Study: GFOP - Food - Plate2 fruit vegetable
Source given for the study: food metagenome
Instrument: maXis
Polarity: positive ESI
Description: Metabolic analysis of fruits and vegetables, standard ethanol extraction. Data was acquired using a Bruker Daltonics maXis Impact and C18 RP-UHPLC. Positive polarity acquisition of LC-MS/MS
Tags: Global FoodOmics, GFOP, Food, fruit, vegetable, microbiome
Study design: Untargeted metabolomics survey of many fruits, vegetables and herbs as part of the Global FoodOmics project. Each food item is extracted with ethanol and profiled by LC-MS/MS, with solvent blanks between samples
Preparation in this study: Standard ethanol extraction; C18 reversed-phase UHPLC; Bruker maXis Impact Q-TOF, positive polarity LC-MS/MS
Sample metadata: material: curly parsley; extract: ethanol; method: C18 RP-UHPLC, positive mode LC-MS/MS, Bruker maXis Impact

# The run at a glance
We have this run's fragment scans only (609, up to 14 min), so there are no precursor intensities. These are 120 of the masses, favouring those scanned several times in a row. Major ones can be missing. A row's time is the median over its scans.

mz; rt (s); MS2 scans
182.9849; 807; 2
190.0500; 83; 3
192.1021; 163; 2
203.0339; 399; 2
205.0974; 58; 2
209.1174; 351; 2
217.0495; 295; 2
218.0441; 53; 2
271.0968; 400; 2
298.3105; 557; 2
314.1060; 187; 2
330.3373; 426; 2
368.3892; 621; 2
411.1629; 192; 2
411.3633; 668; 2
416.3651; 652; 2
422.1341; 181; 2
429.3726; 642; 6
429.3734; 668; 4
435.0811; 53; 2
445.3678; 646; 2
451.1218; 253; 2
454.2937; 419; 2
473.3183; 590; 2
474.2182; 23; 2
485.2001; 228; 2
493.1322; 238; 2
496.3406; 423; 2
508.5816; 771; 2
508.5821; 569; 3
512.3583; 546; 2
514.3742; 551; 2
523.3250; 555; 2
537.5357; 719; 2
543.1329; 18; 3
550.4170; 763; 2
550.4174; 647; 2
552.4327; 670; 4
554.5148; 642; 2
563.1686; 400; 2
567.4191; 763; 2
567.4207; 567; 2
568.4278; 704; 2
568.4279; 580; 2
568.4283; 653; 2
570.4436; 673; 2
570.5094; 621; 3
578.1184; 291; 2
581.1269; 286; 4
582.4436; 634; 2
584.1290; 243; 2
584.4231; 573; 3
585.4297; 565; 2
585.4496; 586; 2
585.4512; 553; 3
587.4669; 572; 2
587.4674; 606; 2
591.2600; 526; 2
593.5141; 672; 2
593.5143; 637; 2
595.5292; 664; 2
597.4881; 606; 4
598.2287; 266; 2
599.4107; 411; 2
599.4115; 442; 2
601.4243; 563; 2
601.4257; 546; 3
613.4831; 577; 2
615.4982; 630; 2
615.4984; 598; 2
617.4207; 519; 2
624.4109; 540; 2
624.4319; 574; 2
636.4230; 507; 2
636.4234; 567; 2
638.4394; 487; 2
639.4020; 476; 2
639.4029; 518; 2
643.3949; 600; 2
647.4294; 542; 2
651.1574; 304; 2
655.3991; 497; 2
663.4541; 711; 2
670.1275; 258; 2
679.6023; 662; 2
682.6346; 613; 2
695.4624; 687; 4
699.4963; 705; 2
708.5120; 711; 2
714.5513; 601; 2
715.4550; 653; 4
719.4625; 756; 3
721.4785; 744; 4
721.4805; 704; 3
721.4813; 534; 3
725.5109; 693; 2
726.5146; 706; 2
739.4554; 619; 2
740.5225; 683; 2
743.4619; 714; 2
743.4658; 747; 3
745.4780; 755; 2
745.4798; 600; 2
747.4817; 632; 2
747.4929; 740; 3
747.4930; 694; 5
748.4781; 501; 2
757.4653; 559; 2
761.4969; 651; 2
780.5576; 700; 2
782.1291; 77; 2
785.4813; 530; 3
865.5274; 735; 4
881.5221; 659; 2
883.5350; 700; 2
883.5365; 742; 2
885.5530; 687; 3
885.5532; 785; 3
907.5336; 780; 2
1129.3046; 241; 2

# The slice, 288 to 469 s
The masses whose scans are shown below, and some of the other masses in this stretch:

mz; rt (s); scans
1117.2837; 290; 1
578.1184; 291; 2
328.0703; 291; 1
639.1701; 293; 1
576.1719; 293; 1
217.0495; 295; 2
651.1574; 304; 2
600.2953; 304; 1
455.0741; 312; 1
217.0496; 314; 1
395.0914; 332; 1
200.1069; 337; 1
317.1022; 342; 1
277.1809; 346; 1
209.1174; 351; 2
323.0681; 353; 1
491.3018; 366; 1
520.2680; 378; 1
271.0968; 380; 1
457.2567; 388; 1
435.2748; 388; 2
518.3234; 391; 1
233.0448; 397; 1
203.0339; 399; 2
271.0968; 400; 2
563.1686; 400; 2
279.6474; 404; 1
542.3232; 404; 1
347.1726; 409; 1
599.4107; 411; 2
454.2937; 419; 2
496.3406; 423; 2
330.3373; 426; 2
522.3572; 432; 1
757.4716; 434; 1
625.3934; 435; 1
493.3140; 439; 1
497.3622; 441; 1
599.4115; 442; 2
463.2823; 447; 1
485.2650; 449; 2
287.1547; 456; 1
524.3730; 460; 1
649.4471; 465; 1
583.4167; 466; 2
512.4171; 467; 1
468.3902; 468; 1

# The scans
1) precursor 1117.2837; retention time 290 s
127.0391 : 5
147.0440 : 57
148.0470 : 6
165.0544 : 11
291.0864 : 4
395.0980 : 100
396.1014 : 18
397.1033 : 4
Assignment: C54H53O26+; most likely C27H26O13 as [2M+H]+. No structure assigned. Another ion of the same compound would help confirm this. Confidence 0.93.
Peak formulas, by exact mass:
- m/z 127.0391 C6H7O3+
- m/z 147.0440 C9H7O2+
- m/z 165.0544 C9H9O3+
- m/z 395.0980 C18H19O10+

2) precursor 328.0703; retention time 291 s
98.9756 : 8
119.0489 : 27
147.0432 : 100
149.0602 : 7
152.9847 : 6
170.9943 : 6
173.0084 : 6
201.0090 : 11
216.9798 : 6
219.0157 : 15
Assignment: Probably not a sample metabolite as such: calcium adduct ion, CaC13H17N2O4Na+. Confidence 0.52.

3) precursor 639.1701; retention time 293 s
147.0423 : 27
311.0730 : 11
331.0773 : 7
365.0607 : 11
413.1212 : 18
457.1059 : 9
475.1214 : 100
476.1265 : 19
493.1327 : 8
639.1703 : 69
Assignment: C30H32NaO14+; most likely C30H32O14 as [M+Na]+. No structure assigned. Confidence 0.94.
Peak formulas, by exact mass:
- m/z 147.0423 C7H8NaO2+
- m/z 311.0730 C12H16NaO8+
- m/z 331.0773 C15H16NaO7+
- m/z 639.1703 C30H32NaO14+ precursor

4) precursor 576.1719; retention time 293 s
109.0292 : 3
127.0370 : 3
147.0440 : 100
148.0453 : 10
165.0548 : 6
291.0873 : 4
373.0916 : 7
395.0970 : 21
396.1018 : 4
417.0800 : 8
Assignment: Comes out with scan 1, and the two masses fit one molecule, C27H26O13, as [2M+H]+ there and [M+NH4]+ here. The ion is then C27H30NO13+.
Peak formulas, by exact mass:
- m/z 147.0440 C9H7O2+
- m/z 165.0548 C9H9O3+
- m/z 291.0873 C15H15O6+
- m/z 373.0916 C19H17O8+
- m/z 395.0970 C18H19O10+
- m/z 417.0800 C20H17O10+
Possible structures for C27H26O13 [M+NH4]+ (probability):
- 0.13 O=C(O)CC(=O)OCC1OC(OC(=O)C=Cc2ccc(O)cc2)C(O)C(OC(=O)C=Cc2ccc(O)cc2)C1O (in silico)
- 0.04 O=C(O)CC(=O)OCC1OC(OC(=O)C=Cc2ccc(O)cc2)C(OC(=O)C=Cc2ccc(O)cc2)C(O)C1O (in silico)
- 0.83 something else

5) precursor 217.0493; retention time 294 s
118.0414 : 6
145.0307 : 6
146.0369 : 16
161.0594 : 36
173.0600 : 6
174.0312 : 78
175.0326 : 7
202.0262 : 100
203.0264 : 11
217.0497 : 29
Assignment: [M+H]+ of C12H8O4; probably Bergapten, COc1c2ccoc2cc2oc(=O)ccc12 or a near isomer. Confidence 0.73.
Peak formulas, by exact mass:
- m/z 146.0369 C9H6O2+•
- m/z 161.0594 C10H9O2+ loss of C2O2
- m/z 173.0600 C11H9O2+ loss of CO2
- m/z 174.0312 C10H6O3+•
- m/z 202.0262 C11H6O4+•
- m/z 217.0497 C12H9O4+ precursor
Possible structures for C12H8O4 [M+H]+ (probability):
- 0.45 Bergapten, COc1c2ccoc2cc2oc(=O)ccc12
- 0.06 methoxsalen, COc1c2occc2cc2ccc(=O)oc12
- 0.06 4-methoxyfuro[2,3-f]chromen-7-one, COc1cc2oc(=O)ccc2c2occc12
- 0.43 something else

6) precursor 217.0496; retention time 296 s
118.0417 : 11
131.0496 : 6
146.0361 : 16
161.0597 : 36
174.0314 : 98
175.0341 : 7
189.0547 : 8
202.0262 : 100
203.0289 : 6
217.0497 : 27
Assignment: [M+H]+ of C12H8O4; probably Bergapten, COc1c2ccoc2cc2oc(=O)ccc12 or a near isomer. Confidence 0.73.
Peak formulas, by exact mass:
- m/z 118.0417 C8H6O+•
- m/z 131.0496 C9H7O+ loss of C3H2O3
- m/z 146.0361 C9H6O2+•
- m/z 161.0597 C10H9O2+ loss of C2O2
- m/z 174.0314 C10H6O3+•
- m/z 189.0547 C11H9O3+ loss of CO
- m/z 202.0262 C11H6O4+•
- m/z 217.0497 C12H9O4+ precursor
Possible structures for C12H8O4 [M+H]+ (probability):
- 0.45 Bergapten, COc1c2ccoc2cc2oc(=O)ccc12
- 0.06 methoxsalen, COc1c2occc2cc2ccc(=O)oc12
- 0.06 4-methoxyfuro[2,3-f]chromen-7-one, COc1cc2oc(=O)ccc2c2occc12
- 0.43 something else

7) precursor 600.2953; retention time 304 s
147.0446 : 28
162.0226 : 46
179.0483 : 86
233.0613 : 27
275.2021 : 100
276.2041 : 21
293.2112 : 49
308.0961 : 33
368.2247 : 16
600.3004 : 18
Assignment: C28H46N3O9S+; most likely C28H45N3O9S as [M+H]+. No structure assigned. Confidence 0.73.
Peak formulas, by exact mass:
- m/z 147.0446 C9H7O2+
- m/z 162.0226 C5H8NO3S+
- m/z 233.0613 C4H13N2O9+
- m/z 293.2112 C18H29O3+
- m/z 368.2247 C20H34NO3S+
- m/z 600.3004 C28H46N3O9S+ precursor

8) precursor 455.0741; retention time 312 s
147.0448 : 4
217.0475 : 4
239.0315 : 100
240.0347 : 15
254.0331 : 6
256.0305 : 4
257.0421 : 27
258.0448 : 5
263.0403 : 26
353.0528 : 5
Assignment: The ion is C24H16NaO8+. Confidence 0.99. Likely class: Coumarins and derivatives.
Peak formulas, by exact mass:
- m/z 239.0315 C12H8NaO4+
- m/z 257.0421 C12H10NaO5+

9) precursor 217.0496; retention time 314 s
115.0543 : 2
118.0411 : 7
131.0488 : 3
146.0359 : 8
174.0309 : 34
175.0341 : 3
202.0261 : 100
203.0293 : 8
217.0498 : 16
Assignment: Neutral formula C12H8O4 ([M+H]+); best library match Bergapten, SMILES COc1c2ccoc2cc2oc(=O)ccc12. Alternative with the same formula: Isobergaptene (COc1cc2occc2c2oc(=O)ccc12).
Peak formulas, by exact mass:
- m/z 115.0543 C9H7+
- m/z 131.0488 C9H7O+ loss of C3H2O3
- m/z 174.0309 C10H6O3+•
- m/z 202.0261 C11H6O4+•
- m/z 217.0498 C12H9O4+ precursor

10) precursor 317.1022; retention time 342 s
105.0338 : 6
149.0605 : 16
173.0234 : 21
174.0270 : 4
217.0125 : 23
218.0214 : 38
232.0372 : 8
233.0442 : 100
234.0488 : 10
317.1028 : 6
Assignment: Tentatively Byakangelicol, COc1c2ccoc2c(OCC2OC2(C)C)c2oc(=O)ccc12 or a related isomer (C17H16O6, [M+H]+). Confidence 0.59. Likely class: Coumarins and derivatives.
Peak formulas, by exact mass:
- m/z 105.0338 C7H5O+
- m/z 149.0605 C9H9O2+
- m/z 218.0214 C11H6O5+•
- m/z 233.0442 C12H9O5+ loss of C5H8O
- m/z 317.1028 C17H17O6+ precursor
Possible structures for C17H16O6 [M+H]+ (probability):
- 0.14 Byakangelicol, COc1c2ccoc2c(OCC2OC2(C)C)c2oc(=O)ccc12
- 0.10 Isobyakangelicol, COc1c2ccoc2c(OCC(=O)C(C)C)c2oc(=O)ccc12
- 0.05 Apaensin, C=C(C)C(O)COc1c2ccoc2c(OC)c2oc(=O)ccc12
- 0.71 something else

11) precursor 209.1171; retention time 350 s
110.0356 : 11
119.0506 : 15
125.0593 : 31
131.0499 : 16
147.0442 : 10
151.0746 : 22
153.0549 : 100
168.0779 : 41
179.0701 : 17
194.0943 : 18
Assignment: The ion is C12H17O3+. Confidence 1.00. Likely class: Phenol ethers.
Peak formulas, by exact mass:
- m/z 110.0356 C6H6O2+•
- m/z 125.0593 C7H9O2+ loss of C5H8O
- m/z 131.0499 C9H7O+
- m/z 147.0442 C9H7O2+
- m/z 151.0746 C9H11O2+ loss of C3H6O
- m/z 153.0549 C8H9O3+ loss of C4H8
- m/z 168.0779 C9H12O3+•
- m/z 179.0701 C10H11O3+ loss of C2H6
- m/z 194.0943 C11H14O3+•

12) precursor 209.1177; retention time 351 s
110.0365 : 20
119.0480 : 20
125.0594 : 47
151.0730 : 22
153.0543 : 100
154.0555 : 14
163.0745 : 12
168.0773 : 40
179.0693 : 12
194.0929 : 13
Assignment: The ion is C12H17O3+. Confidence 1.00.
Peak formulas, by exact mass:
- m/z 110.0365 C6H6O2+•
- m/z 125.0594 C7H9O2+ loss of C5H8O
- m/z 153.0543 C8H9O3+ loss of C4H8
- m/z 163.0745 C10H11O2+ loss of C2H6O
- m/z 168.0773 C9H12O3+•
- m/z 179.0693 C10H11O3+ loss of C2H6
- m/z 194.0929 C11H14O3+•

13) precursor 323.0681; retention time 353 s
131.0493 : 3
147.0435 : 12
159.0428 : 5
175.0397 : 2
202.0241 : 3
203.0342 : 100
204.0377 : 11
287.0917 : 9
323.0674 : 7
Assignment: [M+H]+ of C16H15ClO5; best candidate, uncertain: CC(C)(Cl)C(O)COc1c2ccoc2cc2oc(=O)ccc12. Confidence 0.56. Likely class: Coumarins and derivatives.
Peak formulas, by exact mass:
- m/z 147.0435 C9H7O2+
- m/z 203.0342 C11H7O4+
- m/z 287.0917 C16H15O5+ loss of HCl
- m/z 323.0674 C16H16ClO5+ precursor
Possible structures for C16H15ClO5 [M+H]+ (probability):
- 0.56 CC(C)(Cl)C(O)COc1c2ccoc2cc2oc(=O)ccc12
- 0.03 CC(C)(Cl)C(O)COc1coc2cc3oc(=O)ccc3cc12 (in silico)
- 0.41 something else

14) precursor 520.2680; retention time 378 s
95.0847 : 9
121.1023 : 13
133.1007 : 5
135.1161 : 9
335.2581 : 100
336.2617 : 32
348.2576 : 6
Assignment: Probably LPS 18:3, C24H42NO9P, as [M+H]+. Confidence 0.77.
Peak formulas, by exact mass:
- m/z 95.0847 C7H11+
- m/z 133.1007 C10H13+
- m/z 135.1161 C10H15+
- m/z 335.2581 C21H35O3+

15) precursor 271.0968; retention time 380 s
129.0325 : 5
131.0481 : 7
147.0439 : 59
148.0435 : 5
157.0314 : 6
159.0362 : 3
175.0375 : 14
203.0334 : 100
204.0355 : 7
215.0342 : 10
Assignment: Best ion formula, uncertain: C16H15O4+. This spectrum alone may not be enough to confirm it. Confidence 0.61.
Peak formulas, by exact mass:
- m/z 129.0325 C9H5O+
- m/z 147.0439 C9H7O2+
- m/z 203.0334 C11H7O4+ loss of C5H8
- m/z 215.0342 C12H7O4+ loss of C4H8

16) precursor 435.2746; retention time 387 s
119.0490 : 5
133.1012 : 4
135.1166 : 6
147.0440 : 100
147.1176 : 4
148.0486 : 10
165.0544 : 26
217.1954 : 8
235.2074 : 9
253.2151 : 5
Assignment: C25H39O6+; most likely C25H38O6 as [M+H]+. No structure assigned. Confidence 0.99.
Peak formulas, by exact mass:
- m/z 119.0490 C8H7O+
- m/z 133.1012 C10H13+
- m/z 135.1166 C10H15+
- m/z 147.0440 C9H7O2+
- m/z 147.1176 C11H15+
- m/z 165.0544 C9H9O3+
- m/z 217.1954 C16H25+
- m/z 253.2151 C16H29O2+

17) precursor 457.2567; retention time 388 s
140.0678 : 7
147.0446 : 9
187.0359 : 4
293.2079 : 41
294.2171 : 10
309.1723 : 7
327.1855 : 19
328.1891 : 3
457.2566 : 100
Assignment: Comes out with scan 16, and the two masses fit one molecule, C25H38O6, as [M+H]+ there and [M+Na]+ here. That would make the ion C25H38NaO6+.
Peak formulas, by exact mass:
- m/z 147.0446 C9H7O2+
- m/z 187.0359 C9H8NaO3+
- m/z 293.2079 C16H30NaO3+
- m/z 457.2566 C25H38NaO6+ precursor

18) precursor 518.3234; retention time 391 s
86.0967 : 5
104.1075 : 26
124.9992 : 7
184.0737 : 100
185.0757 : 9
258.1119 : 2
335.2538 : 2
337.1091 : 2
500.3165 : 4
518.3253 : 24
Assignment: Level 3: LPC 18:3 | C26H48NO7P | [M+H]+.
Peak formulas, by exact mass:
- m/z 86.0967 C5H12N+
- m/z 104.1075 C5H14NO+
- m/z 124.9992 C2H6O4P+
- m/z 184.0737 C5H15NO4P+
- m/z 518.3253 C26H49NO7P+ precursor

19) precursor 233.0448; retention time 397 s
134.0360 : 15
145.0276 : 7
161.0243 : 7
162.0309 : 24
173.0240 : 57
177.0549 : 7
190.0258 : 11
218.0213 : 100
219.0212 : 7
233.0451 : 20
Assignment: The ion is C12H9O5+. Confidence 1.00. Likely class: Coumarins and derivatives.
Peak formulas, by exact mass:
- m/z 134.0360 C8H6O2+•
- m/z 145.0276 C9H5O2+ loss of C3H4O3
- m/z 162.0309 C9H6O3+•
- m/z 177.0549 C10H9O3+ loss of C2O2
- m/z 190.0258 C10H6O4+•
- m/z 218.0213 C11H6O5+•
- m/z 233.0451 C12H9O5+ precursor

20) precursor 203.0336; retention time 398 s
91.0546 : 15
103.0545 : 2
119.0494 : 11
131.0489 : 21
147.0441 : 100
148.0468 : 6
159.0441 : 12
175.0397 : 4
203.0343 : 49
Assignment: The ion is C11H7O4+. Confidence 1.00.
Peak formulas, by exact mass:
- m/z 119.0494 C8H7O+ loss of C3O3
- m/z 131.0489 C9H7O+ loss of C2O3
- m/z 147.0441 C9H7O2+ loss of C2O2
- m/z 159.0441 C10H7O2+ loss of CO2
- m/z 203.0343 C11H7O4+ precursor

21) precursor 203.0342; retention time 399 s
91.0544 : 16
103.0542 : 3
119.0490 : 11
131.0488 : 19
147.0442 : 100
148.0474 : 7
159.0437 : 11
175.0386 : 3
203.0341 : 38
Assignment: The ion is C11H7O4+. Confidence 1.00. Likely class: Coumarins and derivatives.
Peak formulas, by exact mass:
- m/z 119.0490 C8H7O+ loss of C3O3
- m/z 131.0488 C9H7O+ loss of C2O3
- m/z 147.0442 C9H7O2+ loss of C2O2
- m/z 159.0437 C10H7O2+ loss of CO2
- m/z 203.0341 C11H7O4+ precursor

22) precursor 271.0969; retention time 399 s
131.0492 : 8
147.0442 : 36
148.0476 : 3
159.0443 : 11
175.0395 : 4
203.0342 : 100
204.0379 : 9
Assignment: [M+H]+ of C16H14O4; best candidate, uncertain: Imperatorin, CC(C)=CCOc1c2occc2cc2ccc(=O)oc12. Confidence 0.61.
Peak formulas, by exact mass:
- m/z 131.0492 C9H7O+
- m/z 147.0442 C9H7O2+
- m/z 159.0443 C10H7O2+
- m/z 203.0342 C11H7O4+ loss of C5H8
Possible structures for C16H14O4 [M+H]+ (probability):
- 0.61 Imperatorin, CC(C)=CCOc1c2occc2cc2ccc(=O)oc12
- 0.09 isoimperatorin, CC(C)=CCOc1c2ccoc2cc2oc(=O)ccc12
- 0.09 9-(2-methylbut-3-en-2-yloxy)furo[3,2-g]chromen-7-one, C=CC(C)(C)Oc1c2occc2cc2ccc(=O)oc12
- 0.21 something else

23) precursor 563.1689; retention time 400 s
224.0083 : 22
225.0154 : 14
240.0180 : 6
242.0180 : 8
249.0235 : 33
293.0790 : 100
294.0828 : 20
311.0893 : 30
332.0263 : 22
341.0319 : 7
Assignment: Appears at about the same time as scan 22, and the two masses fit one molecule, C16H14O4, as [M+H]+ there and [2M+Na]+ here. The ion is then C32H28NaO8+.
Peak formulas, by exact mass:
- m/z 225.0154 C11H6NaO4+
- m/z 293.0790 C16H14NaO4+
- m/z 311.0893 C16H16NaO5+

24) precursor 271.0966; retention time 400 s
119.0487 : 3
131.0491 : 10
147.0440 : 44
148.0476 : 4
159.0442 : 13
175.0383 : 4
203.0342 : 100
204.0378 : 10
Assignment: [M+H]+ of C16H14O4; best candidate, uncertain: Imperatorin, CC(C)=CCOc1c2occc2cc2ccc(=O)oc12. Confidence 0.61.
Peak formulas, by exact mass:
- m/z 131.0491 C9H7O+
- m/z 147.0440 C9H7O2+
- m/z 159.0442 C10H7O2+
- m/z 203.0342 C11H7O4+ loss of C5H8
Possible structures for C16H14O4 [M+H]+ (probability):
- 0.61 Imperatorin, CC(C)=CCOc1c2occc2cc2ccc(=O)oc12
- 0.09 isoimperatorin, CC(C)=CCOc1c2ccoc2cc2oc(=O)ccc12
- 0.09 9-(2-methylbut-3-en-2-yloxy)furo[3,2-g]chromen-7-one, C=CC(C)(C)Oc1c2occc2cc2ccc(=O)oc12
- 0.21 something else

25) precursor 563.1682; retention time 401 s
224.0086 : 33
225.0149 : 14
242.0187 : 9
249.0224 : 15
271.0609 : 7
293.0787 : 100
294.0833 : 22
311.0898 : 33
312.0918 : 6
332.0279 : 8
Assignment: Elutes with scan 22, and together they fit one molecule, C16H14O4, as [M+H]+ there and [2M+Na]+ here. So this ion is probably C32H28NaO8+.
Peak formulas, by exact mass:
- m/z 225.0149 C11H6NaO4+
- m/z 271.0609 C15H11O5+
- m/z 293.0787 C16H14NaO4+

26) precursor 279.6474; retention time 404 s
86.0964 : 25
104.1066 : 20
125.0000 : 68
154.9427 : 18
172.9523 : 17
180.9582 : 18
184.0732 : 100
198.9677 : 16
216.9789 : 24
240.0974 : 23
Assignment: No annotation.

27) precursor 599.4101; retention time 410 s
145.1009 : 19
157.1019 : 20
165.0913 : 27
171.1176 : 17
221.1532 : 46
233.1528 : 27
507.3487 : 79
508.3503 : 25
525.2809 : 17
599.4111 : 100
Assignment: The ion is C40H55O4+. Confidence 0.96.
Peak formulas, by exact mass:
- m/z 145.1009 C11H13+
- m/z 157.1019 C12H13+
- m/z 165.0913 C10H13O2+
- m/z 171.1176 C13H15+
- m/z 221.1532 C14H21O2+
- m/z 233.1528 C15H21O2+
- m/z 507.3487 C33H47O4+ loss of C7H8
- m/z 599.4111 C40H55O4+ precursor

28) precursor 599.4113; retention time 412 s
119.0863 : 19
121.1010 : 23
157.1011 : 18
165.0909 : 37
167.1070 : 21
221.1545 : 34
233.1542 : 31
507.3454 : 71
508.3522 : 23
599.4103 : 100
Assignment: The ion is C40H55O4+. Confidence 0.99.
Peak formulas, by exact mass:
- m/z 119.0863 C9H11+
- m/z 121.1010 C9H13+
- m/z 157.1011 C12H13+
- m/z 165.0909 C10H13O2+
- m/z 167.1070 C10H15O2+
- m/z 221.1545 C14H21O2+
- m/z 233.1542 C15H21O2+
- m/z 507.3454 C33H47O4+ loss of C7H8
- m/z 508.3522 C33H48O4+•
- m/z 599.4103 C40H55O4+ precursor

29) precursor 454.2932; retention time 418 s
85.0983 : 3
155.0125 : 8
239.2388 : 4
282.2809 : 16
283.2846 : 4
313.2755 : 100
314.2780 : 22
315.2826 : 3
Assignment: LPE 16:0, C21H44NO7P, [M+H]+; lysophosphatidylethanolamine by its class-specific fragments. The spectrum gives chain length, not branching or attachment site.

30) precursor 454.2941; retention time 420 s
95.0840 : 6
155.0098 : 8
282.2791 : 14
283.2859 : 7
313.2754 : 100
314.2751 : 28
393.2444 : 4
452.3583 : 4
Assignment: Lipid: LPE 16:0 (C21H44NO7P, [M+H]+). The spectrum gives chain length, not branching or attachment site.
Peak formulas, by exact mass:
- m/z 155.0098 C3H8O5P+
- m/z 282.2791 C18H36NO+

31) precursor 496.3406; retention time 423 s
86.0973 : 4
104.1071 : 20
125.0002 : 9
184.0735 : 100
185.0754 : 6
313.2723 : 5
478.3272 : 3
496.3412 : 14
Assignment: Level 3: LPC 16:0 | C24H50NO7P | [M+H]+. Branching and the place of the chain on the backbone are not determined.
Peak formulas, by exact mass:
- m/z 86.0973 C5H12N+
- m/z 104.1071 C5H14NO+
- m/z 125.0002 C2H6O4P+
- m/z 184.0735 C5H15NO4P+
- m/z 313.2723 C19H37O3+
- m/z 496.3412 C24H51NO7P+ precursor

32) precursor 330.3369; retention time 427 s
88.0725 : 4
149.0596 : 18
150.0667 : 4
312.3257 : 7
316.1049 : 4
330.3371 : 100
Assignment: The ion is C20H44NO2+.

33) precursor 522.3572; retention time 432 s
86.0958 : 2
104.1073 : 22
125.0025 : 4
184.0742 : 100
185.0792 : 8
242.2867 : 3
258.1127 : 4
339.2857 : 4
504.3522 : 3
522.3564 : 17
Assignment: Level 3: LPC 18:1 | C26H52NO7P | [M+H]+.
Peak formulas, by exact mass:
- m/z 104.1073 C5H14NO+
- m/z 184.0742 C5H15NO4P+
- m/z 522.3564 C26H53NO7P+ precursor

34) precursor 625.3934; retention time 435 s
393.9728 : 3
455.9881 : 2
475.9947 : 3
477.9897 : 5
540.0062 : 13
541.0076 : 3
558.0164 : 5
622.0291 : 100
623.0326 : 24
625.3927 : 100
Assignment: Best ion formula, uncertain: C34H57O10+. This spectrum alone may not be enough to confirm it. Much of the strong signal is not assigned to this ion.

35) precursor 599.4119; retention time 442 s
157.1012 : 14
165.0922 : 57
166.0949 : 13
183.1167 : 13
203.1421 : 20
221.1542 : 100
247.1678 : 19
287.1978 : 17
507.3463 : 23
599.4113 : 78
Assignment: Small ions: 157.1012 C12H13+.

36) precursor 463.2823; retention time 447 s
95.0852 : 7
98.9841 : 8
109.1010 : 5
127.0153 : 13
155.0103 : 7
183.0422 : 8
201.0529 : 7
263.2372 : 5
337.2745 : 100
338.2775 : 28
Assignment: Tentatively CCCCCC=CCC=CCCCCCCCC(=O)OCC(O)COP(=O)(O)OCC or a related isomer (C23H43O7P, [M+H]+). Confidence 0.53. Likely class: Glycerophospholipids.
Peak formulas, by exact mass:
- m/z 95.0852 C7H11+
- m/z 98.9841 H4O4P+
- m/z 109.1010 C8H13+
- m/z 127.0153 C2H8O4P+
- m/z 155.0103 C3H8O5P+
- m/z 183.0422 C5H12O5P+
- m/z 201.0529 C5H14O6P+
- m/z 263.2372 C18H31O+
- m/z 337.2745 C21H37O3+
Possible structures for C23H43O7P [M+H]+ (probability):
- 0.41 CCCCCC=CCC=CCCCCCCCC(=O)OCC(O)COP(=O)(O)OCC
- 0.05 CCCCCC=CCC=CCCCCCCCC(=O)OC(CO)COP(=O)(O)OCC (in silico)
- 0.54 something else

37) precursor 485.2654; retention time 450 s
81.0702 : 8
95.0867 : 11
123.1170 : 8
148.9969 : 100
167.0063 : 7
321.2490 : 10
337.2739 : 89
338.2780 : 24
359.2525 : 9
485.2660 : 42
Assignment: Appears at about the same time as scan 36, and together they fit one molecule, C23H43O7P, as [M+H]+ there and [M+Na]+ here. Tentatively CCCCCC=CCC=CCCCCCCCC(=O)OCC(O)COP(=O)(O)OCC or a related isomer (C23H43O7P, [M+Na]+). Confidence 0.52. Likely class: Glycerophospholipids.
Peak formulas, by exact mass:
- m/z 81.0702 C6H9+
- m/z 123.1170 C9H15+
- m/z 148.9969 C2H7NaO4P+
- m/z 337.2739 C21H37O3+
- m/z 485.2660 C23H43NaO7P+ precursor
Possible structures for C23H43O7P [M+Na]+ (probability):
- 0.35 CCCCCC=CCC=CCCCCCCCC(=O)OCC(O)COP(=O)(O)OCC
- 0.07 CCCCCC=CCC=CCCCCCCCC(=O)OCC(O)COP(=O)(OC)OC (in silico)
- 0.58 something else

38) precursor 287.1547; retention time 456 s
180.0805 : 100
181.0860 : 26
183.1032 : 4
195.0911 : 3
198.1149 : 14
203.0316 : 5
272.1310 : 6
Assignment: C20H19N2+ fits the precursor's mass; [M+H]+ of C20H18N2. Structure not assigned.
Peak formulas, by exact mass:
- m/z 180.0805 C13H10N+
- m/z 198.1149 C13H14N2+•

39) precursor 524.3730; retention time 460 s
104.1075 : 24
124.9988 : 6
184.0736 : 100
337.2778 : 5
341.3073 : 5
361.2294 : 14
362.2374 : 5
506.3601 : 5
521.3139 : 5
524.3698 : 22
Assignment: Fragments are those of a lysophosphatidylcholine. Mass fits LPC 18:0, C26H54NO7P, as [M+H]+.
Peak formulas, by exact mass:
- m/z 104.1075 C5H14NO+
- m/z 184.0736 C5H15NO4P+
- m/z 506.3601 C26H53NO6P+ loss of H2O
- m/z 524.3698 C26H55NO7P+ precursor

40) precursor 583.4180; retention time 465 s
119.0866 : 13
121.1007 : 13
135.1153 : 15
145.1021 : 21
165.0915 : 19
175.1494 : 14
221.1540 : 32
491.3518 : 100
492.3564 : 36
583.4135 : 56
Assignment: Best ion formula, uncertain: C40H55O3+. Confidence 0.60.
Peak formulas, by exact mass:
- m/z 121.1007 C9H13+
- m/z 145.1021 C11H13+
- m/z 165.0915 C10H13O2+
- m/z 221.1540 C14H21O2+
- m/z 491.3518 C33H47O3+ loss of C7H8
- m/z 583.4135 C40H55O3+ precursor
Possible structures for C40H54O3 [M+H]+ (probability):
- 0.09 Cyclodiadinoxanthin, CC(C#CC1=C(C)CC(O)CC1(C)C)=CC=CC(C)=CC=CC=C(C)C=CC=C(C)C=CC12OC(CC1(C)C)CC2(C)O
- 0.08 Adonixanthin, CC(C=CC=C(C)C=CC1=C(C)CC(O)CC1(C)C)=CC=CC=C(C)C=CC=C(C)C=CC1=C(C)C(=O)C(O)CC1(C)C
- 0.05 CC(C#CC1=C(C)CC(O)CC1(C)C)=CC=CC(C)=CC=CC=C(C)C=CC=C(C)C=CC(=O)C1(C)CC(O)CC1(C)C (in silico)
- 0.78 something else

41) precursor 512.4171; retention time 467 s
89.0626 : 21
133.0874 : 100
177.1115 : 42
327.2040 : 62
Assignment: The ion is C26H58NO8+. This scan alone may not settle the call.

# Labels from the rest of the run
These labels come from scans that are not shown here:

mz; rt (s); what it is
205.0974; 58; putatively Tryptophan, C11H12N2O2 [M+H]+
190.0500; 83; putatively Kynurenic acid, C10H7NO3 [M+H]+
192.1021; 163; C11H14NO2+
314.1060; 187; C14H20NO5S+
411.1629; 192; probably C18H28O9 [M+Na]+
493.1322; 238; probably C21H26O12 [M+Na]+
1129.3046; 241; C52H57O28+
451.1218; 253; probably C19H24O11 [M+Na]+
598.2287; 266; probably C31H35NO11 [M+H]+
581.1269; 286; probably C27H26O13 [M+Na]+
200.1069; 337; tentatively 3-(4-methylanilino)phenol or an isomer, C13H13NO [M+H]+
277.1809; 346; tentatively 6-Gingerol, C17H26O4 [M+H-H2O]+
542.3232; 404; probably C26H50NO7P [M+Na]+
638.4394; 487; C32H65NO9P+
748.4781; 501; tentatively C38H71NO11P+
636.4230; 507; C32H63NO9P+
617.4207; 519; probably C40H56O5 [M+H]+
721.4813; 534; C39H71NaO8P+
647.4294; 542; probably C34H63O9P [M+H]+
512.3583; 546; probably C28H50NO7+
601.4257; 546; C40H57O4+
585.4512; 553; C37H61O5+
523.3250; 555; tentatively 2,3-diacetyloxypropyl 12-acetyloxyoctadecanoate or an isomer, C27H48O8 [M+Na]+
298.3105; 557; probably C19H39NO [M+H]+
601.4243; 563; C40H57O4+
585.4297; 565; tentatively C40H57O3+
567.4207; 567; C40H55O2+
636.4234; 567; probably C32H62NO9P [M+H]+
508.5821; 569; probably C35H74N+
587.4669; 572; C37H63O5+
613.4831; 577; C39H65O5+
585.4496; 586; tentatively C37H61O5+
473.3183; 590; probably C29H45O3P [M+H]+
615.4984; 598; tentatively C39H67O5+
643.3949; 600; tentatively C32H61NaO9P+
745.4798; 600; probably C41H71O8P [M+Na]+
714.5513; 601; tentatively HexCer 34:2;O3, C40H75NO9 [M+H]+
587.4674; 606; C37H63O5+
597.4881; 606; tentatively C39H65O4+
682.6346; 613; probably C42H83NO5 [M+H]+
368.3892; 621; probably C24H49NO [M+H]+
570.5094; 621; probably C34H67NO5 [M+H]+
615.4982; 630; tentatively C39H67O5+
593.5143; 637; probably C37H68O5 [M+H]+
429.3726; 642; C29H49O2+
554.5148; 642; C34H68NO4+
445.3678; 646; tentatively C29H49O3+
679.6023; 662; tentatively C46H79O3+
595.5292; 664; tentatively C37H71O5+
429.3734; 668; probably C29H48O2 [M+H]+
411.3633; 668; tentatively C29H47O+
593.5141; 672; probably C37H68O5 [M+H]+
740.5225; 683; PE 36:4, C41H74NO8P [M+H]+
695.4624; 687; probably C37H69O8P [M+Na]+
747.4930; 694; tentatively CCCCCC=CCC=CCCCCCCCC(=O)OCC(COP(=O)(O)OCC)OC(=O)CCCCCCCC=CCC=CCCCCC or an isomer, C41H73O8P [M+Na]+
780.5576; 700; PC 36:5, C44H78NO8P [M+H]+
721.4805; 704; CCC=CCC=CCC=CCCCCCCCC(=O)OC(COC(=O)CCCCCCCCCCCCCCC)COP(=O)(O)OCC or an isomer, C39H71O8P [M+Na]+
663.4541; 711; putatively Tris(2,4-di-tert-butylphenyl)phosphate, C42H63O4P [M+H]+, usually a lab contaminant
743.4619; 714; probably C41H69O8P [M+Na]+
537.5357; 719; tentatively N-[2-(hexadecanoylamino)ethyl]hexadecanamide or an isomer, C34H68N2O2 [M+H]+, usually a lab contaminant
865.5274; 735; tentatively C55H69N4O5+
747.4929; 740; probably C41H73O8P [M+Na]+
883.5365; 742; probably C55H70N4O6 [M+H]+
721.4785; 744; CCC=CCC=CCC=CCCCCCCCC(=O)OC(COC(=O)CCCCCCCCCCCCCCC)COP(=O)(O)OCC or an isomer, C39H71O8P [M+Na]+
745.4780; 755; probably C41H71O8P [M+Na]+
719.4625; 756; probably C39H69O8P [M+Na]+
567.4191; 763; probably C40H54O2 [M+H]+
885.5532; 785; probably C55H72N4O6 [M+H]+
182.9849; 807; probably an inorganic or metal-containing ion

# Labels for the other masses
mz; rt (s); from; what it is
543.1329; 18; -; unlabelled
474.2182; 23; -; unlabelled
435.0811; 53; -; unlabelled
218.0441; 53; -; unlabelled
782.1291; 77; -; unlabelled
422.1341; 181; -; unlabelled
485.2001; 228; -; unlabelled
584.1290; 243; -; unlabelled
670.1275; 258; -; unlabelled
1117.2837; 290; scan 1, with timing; probably [2M+H]+ of the molecule that gives 576.1719 (C27H26O13)
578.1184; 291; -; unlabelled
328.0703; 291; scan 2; probably a calcium adduct ion
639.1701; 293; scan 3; probably C30H32O14 [M+Na]+
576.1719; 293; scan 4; probably C27H26O13 [M+NH4]+
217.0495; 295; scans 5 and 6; likely Bergapten or an isomer, C12H8O4 [M+H]+
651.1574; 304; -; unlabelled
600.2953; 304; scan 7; probably C28H45N3O9S [M+H]+
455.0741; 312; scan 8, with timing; probably [2M+Na]+ of the molecule that gives 217.0496 (putatively Bergapten or an isomer)
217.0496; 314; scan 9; putatively Bergapten or an isomer, C12H8O4 [M+H]+
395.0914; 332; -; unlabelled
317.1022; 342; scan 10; tentatively Byakangelicol or an isomer, C17H16O6 [M+H]+
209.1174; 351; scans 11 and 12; C12H17O3+
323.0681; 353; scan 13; tentatively CC(C)(Cl)C(O)COc1c2ccoc2cc2oc(=O)ccc12, C16H15ClO5 [M+H]+
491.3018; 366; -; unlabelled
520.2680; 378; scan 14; likely LPS 18:3, C24H42NO9P [M+H]+
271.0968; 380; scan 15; tentatively C16H15O4+
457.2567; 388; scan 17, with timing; probably [M+Na]+ of the molecule that gives 435.2748 (C25H38O6)
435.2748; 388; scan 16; probably C25H38O6 [M+H]+
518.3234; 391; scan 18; LPC 18:3, C26H48NO7P [M+H]+
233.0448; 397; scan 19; C12H9O5+
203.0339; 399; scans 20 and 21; C11H7O4+
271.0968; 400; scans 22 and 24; tentatively Imperatorin, C16H14O4 [M+H]+
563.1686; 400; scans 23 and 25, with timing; probably [2M+Na]+ of the molecule that gives 271.0968 (tentatively Imperatorin)
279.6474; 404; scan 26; unlabelled
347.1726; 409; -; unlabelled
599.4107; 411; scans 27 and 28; C40H55O4+
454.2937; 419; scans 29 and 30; LPE 16:0, C21H44NO7P [M+H]+
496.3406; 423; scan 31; LPC 16:0, C24H50NO7P [M+H]+
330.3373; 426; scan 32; probably C20H44NO2+
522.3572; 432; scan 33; LPC 18:1, C26H52NO7P [M+H]+
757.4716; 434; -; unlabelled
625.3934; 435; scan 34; tentatively C34H57O10+ (the spectrum may be mixed)
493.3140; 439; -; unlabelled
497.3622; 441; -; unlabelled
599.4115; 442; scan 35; unlabelled
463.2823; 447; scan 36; tentatively CCCCCC=CCC=CCCCCCCCC(=O)OCC(O)COP(=O)(O)OCC or an isomer, C23H43O7P [M+H]+
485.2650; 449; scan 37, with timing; probably [M+Na]+ of the molecule that gives 463.2823 (tentatively CCCCCC=CCC=CCCCCCCCC(=O)OCC(O)COP(=O)(O)OCC or an isomer)
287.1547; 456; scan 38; probably C20H18N2 [M+H]+
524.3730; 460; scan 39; LPC 18:0, C26H54NO7P [M+H]+
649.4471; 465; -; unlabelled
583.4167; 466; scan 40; tentatively C40H55O3+
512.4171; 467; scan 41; probably C26H58NO8+
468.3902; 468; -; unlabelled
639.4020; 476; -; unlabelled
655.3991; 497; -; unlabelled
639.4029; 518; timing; probably [M+Na]+ of the molecule that gives 617.4207 (C40H56O5)
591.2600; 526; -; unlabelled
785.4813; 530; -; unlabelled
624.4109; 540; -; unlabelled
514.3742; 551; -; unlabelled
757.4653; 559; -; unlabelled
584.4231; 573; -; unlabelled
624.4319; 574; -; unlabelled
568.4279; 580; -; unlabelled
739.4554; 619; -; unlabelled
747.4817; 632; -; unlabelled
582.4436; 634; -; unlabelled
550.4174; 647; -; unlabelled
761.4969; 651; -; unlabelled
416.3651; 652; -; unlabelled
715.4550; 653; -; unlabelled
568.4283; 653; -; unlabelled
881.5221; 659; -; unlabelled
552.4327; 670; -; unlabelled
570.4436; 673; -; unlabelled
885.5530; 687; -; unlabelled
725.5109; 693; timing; probably [M+H]+ of the molecule that gives 747.4930 (C41H73O8P)
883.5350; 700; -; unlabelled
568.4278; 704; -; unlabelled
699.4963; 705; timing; probably [M+H]+ of the molecule that gives 721.4805 (C39H71O8P)
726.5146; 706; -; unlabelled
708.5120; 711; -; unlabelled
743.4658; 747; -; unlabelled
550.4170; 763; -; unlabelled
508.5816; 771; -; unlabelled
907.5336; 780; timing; probably [M+Na]+ of the molecule that gives 885.5532 (C55H72N4O6)

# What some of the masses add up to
- At 293 s, 2 masses probably come from one molecule, C27H26O13: 576.1719 [M+NH4]+ and 1117.2837 [2M+H]+.
- At 314 s, 2 masses probably come from one molecule, putatively Bergapten or an isomer (C12H8O4): 217.0496 [M+H]+ and 455.0741 [2M+Na]+.
- At 388 s, 2 masses probably come from one molecule, C25H38O6: 435.2748 [M+H]+ and 457.2567 [M+Na]+.
- At 400 s, 2 masses probably come from one molecule, tentatively Imperatorin (C16H14O4): 271.0968 [M+H]+ and 563.1686 [2M+Na]+.
- At 447 s, 2 masses probably come from one molecule, tentatively CCCCCC=CCC=CCCCCCCCC(=O)OCC(O)COP(=O)(O)OCC or an isomer (C23H43O7P): 463.2823 [M+H]+ and 485.2650 [M+Na]+.
- At 519 s, 2 masses probably come from one molecule, C40H56O5: 617.4207 [M+H]+ and 639.4029 [M+Na]+.
- At 694 s, 2 masses probably come from one molecule, tentatively CCCCCC=CCC=CCCCCCCCC(=O)OCC(COP(=O)(O)OCC)OC(=O)CCCCCCCC=CCC=CCCCCC or an isomer (C41H73O8P): 747.4930 [M+Na]+ and 725.5109 [M+H]+.
- At 704 s, 2 masses probably come from one molecule, CCC=CCC=CCC=CCCCCCCCC(=O)OC(COC(=O)CCCCCCCCCCCCCCC)COP(=O)(O)OCC or an isomer (C39H71O8P): 721.4805 [M+Na]+ and 699.4963 [M+H]+.
- At 785 s, 2 masses probably come from one molecule, C55H72N4O6: 885.5532 [M+H]+ and 907.5336 [M+Na]+.